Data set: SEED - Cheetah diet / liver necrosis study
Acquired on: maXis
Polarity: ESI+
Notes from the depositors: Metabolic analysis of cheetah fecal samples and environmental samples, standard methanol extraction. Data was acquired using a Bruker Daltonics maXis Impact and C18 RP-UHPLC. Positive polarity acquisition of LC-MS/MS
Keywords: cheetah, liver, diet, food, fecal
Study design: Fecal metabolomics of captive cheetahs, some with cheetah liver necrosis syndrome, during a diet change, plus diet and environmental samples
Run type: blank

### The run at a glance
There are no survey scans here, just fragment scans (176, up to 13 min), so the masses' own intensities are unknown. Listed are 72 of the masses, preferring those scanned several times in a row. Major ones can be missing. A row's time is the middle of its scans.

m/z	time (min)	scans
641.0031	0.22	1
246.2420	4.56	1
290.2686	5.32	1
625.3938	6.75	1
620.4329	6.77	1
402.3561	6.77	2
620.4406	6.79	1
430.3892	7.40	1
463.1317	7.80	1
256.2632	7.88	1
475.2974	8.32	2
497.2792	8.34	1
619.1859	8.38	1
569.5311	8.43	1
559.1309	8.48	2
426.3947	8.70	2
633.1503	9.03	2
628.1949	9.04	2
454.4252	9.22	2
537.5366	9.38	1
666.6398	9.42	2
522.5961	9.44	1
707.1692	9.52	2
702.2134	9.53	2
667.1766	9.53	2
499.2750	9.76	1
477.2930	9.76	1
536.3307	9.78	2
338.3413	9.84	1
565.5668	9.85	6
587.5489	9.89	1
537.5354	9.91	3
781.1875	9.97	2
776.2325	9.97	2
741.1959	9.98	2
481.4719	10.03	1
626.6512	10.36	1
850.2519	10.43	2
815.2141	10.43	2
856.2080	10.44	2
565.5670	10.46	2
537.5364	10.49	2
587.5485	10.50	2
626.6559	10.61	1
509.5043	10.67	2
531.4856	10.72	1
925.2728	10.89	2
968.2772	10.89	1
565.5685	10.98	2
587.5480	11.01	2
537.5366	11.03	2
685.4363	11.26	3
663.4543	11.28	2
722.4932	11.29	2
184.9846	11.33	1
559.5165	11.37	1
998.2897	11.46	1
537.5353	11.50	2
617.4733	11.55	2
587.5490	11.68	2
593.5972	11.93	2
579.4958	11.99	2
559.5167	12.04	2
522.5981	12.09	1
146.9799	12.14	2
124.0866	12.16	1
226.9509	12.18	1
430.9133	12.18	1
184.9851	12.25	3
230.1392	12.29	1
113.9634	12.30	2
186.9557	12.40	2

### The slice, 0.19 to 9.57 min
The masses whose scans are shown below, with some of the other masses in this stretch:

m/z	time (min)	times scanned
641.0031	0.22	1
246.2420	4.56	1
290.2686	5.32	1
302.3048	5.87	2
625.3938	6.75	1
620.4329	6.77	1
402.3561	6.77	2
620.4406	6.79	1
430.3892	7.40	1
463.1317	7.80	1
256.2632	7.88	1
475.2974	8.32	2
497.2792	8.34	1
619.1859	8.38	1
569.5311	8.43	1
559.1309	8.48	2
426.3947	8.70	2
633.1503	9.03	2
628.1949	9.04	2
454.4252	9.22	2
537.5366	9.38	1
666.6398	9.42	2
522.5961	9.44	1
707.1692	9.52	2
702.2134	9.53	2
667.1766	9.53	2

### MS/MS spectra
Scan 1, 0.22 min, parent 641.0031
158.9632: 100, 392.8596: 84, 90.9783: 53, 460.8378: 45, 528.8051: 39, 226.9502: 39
Reads as inorganic or metal-containing ion. (p = 0.65)

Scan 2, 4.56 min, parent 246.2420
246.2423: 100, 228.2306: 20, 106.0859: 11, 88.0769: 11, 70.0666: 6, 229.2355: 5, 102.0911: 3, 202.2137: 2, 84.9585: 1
Composition C14H32NO2+; not identified further. This scan alone may not settle the call.

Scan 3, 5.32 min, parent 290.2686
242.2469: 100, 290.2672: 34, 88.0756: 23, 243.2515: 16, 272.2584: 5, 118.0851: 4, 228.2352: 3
C16H36NO3+; most likely C16H35NO3 as [M+H]+. No structure assigned. (p = 0.81). Likely class: Organonitrogen compounds.
Possible structures for C16H35NO3 [M+H]+ (probability): N,N-bis(2-hydroxyethyl)dodecan-1-amine oxide, CCCCCCCCCCCC[N+]([O-])(CCO)CCO, p=0.46 | something else, p=0.54
Fragment ions: 88.0756 C4H10NO+ | 242.2469 C15H32NO+ (loss of CH4O2) | 272.2584 C16H34NO2+ (loss of H2O) | 290.2672 precursor

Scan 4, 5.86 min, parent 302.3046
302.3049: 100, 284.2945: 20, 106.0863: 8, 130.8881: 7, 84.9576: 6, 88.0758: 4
C18H40NO2+; most likely C18H39NO2 as [M+H]+. No structure assigned. (p = 0.89).
Possible structures for C18H39NO2 [M+H]+ (probability): 2,2'-(Tetradecylimino)diethanol, CCCCCCCCCCCCCCN(CCO)CCO, p=0.42 | something else, p=0.58
Fragment ions: 88.0758 C4H10NO+ | 106.0863 C4H12NO2+ (loss of C14H28) | 284.2945 C18H38NO+ (loss of H2O) | 302.3049 precursor

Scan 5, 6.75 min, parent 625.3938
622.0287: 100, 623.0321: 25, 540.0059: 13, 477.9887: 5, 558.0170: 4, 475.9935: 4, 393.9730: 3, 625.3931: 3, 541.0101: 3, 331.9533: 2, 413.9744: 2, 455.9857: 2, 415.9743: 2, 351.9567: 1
Best ion formula, uncertain: C34H57O10+. The call may need more than this one scan. Some main peaks are unassigned, so the spectrum may be mixed.

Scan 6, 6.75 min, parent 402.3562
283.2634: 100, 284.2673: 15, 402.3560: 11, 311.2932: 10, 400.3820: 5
Best ion formula, uncertain: C23H48NO4+. This scan alone may not settle the call. (p = 0.89).
Fragment ions: 283.2634 C18H35O2+ (loss of C5H13NO2) | 311.2932 C20H39O2+ (loss of C3H9NO2) | 402.3560 precursor

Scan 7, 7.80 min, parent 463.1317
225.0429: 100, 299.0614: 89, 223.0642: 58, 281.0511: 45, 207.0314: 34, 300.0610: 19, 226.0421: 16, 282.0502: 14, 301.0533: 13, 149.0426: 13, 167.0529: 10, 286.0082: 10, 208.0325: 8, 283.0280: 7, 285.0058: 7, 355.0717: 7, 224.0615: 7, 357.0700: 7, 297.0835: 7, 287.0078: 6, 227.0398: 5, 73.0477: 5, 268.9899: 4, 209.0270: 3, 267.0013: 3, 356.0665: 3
Formula: undetermined. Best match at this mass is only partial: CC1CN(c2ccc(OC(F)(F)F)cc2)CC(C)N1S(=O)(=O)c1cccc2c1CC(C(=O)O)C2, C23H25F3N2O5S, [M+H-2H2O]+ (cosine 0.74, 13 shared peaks).

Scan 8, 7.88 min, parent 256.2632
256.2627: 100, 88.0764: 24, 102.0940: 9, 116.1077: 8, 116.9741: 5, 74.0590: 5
Tentatively Palmitamide, CCCCCCCCCCCCCCCC(N)=O or a related isomer (C16H33NO, [M+H]+). (p = 0.53).
Possible structures for C16H33NO [M+H]+ (probability): Palmitamide, CCCCCCCCCCCCCCCC(N)=O, p=0.37 | something else, p=0.63
Fragment ions: 88.0764 C4H10NO+ (loss of C12H24) | 116.1077 C6H14NO+ (loss of C10H20) | 256.2627 precursor

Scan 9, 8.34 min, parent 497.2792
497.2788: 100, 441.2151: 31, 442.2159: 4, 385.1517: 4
Tentatively bis(2,4-ditert-butylphenyl) hydrogen phosphate, CC(C)(C)c1ccc(OP(=O)(O)Oc2ccc(C(C)(C)C)cc2C(C)(C)C)c(C(C)(C)C)c1 (C28H43O4P, [M+Na]+). (p = 0.54). Likely class: Organic phosphoric acids and derivatives. Another ion of the same compound would help confirm this.
Fragment ions: 441.2151 C24H35NaO4P+ (loss of C4H8) | 497.2788 precursor

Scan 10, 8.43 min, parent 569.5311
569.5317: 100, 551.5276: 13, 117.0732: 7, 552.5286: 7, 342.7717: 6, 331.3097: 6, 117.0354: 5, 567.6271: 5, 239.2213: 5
Best ion formula, uncertain: C39H69O2+. This scan alone may not settle the call.

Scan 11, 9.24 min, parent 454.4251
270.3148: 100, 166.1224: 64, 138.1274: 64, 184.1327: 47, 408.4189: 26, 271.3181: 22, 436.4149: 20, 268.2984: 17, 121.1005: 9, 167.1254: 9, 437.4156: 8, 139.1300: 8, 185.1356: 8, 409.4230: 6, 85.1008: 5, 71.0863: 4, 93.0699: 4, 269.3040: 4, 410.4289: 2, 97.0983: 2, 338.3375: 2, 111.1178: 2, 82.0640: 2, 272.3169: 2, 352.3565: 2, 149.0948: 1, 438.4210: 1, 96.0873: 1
Tentatively 10-(octadecylamino)-10-oxodecanoic acid, CCCCCCCCCCCCCCCCCCNC(=O)CCCCCCCCC(=O)O or a related isomer (C28H55NO3, [M+H]+). (p = 0.69). Likely class: Fatty Acyls.
Fragment ions: 71.0863 C5H11+ | 85.1008 C6H13+ | 93.0699 C7H9+ | 121.1005 C9H13+ | 138.1274 C9H16N+ | 166.1224 C10H16NO+ | 184.1327 C10H18NO2+ | 270.3148 C18H40N+ (loss of C10H16O3) | 408.4189 C27H54NO+ (loss of CH2O2) | 436.4149 C28H54NO2+ (loss of H2O)

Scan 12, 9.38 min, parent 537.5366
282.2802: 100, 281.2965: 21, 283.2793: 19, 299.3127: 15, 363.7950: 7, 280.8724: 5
Tentatively N-[2-(hexadecanoylamino)ethyl]hexadecanamide, CCCCCCCCCCCCCCCC(=O)NCCNC(=O)CCCCCCCCCCCCCCC or a related isomer (C34H68N2O2, [M+H]+). (p = 0.65).
Fragment ions: 281.2965 C18H37N2+ | 282.2802 C18H36NO+

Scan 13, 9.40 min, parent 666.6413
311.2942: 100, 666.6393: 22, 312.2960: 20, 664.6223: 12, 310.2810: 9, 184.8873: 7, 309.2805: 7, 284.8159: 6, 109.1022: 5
Best ion formula, uncertain: C42H84NO4+. (p = 0.64).
Fragment ions: 109.1022 C8H13+ | 309.2805 C20H37O2+ | 311.2942 C20H39O2+ | 666.6393 precursor

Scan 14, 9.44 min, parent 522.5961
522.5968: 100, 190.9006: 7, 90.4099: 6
Best ion formula, uncertain: C36H76N+. This scan alone may not settle the call.

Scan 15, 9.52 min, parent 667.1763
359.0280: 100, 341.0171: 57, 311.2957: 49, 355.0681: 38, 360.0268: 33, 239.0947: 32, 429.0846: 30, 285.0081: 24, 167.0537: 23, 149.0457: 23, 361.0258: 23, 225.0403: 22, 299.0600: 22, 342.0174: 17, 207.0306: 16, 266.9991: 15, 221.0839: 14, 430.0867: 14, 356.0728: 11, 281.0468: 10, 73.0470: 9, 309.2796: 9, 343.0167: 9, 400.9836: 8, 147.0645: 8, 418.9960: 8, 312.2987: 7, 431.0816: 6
Reads as siloxane background ion. (p = 0.95)

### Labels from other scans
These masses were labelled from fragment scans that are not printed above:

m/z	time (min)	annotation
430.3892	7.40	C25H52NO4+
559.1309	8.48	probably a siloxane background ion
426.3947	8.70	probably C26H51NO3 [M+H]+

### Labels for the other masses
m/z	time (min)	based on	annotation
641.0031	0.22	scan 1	probably an inorganic or metal-containing ion
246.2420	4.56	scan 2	probably C14H32NO2+
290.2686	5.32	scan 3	probably C16H35NO3 [M+H]+
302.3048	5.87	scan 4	probably C18H39NO2 [M+H]+
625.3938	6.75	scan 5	tentatively C34H57O10+ (the spectrum may be mixed)
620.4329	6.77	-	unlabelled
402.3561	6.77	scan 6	tentatively C23H48NO4+
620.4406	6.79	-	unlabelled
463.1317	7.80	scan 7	unlabelled
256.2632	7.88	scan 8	tentatively Palmitamide or an isomer, C16H33NO [M+H]+, usually a lab contaminant
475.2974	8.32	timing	probably [M+H]+ of the molecule that gives 497.2792 (C28H43O4P), usually a lab contaminant
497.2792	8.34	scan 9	tentatively bis(2,4-ditert-butylphenyl) hydrogen phosphate, C28H43O4P [M+Na]+, usually a lab contaminant
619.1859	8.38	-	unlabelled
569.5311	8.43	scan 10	tentatively C39H69O2+
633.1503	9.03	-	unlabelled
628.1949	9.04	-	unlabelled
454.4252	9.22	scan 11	tentatively 10-(octadecylamino)-10-oxodecanoic acid or an isomer, C28H55NO3 [M+H]+, usually a lab contaminant
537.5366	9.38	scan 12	tentatively N-[2-(hexadecanoylamino)ethyl]hexadecanamide or an isomer, C34H68N2O2 [M+H]+, usually a lab contaminant
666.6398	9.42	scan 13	tentatively C42H84NO4+
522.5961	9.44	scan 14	tentatively C36H76N+
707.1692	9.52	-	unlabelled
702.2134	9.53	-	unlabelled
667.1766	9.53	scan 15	probably a siloxane background ion

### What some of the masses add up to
- At 8.34 min, 2 masses probably come from one molecule, tentatively bis(2,4-ditert-butylphenyl) hydrogen phosphate (C28H43O4P), usually a lab contaminant: 497.2792 [M+Na]+ and 475.2974 [M+H]+.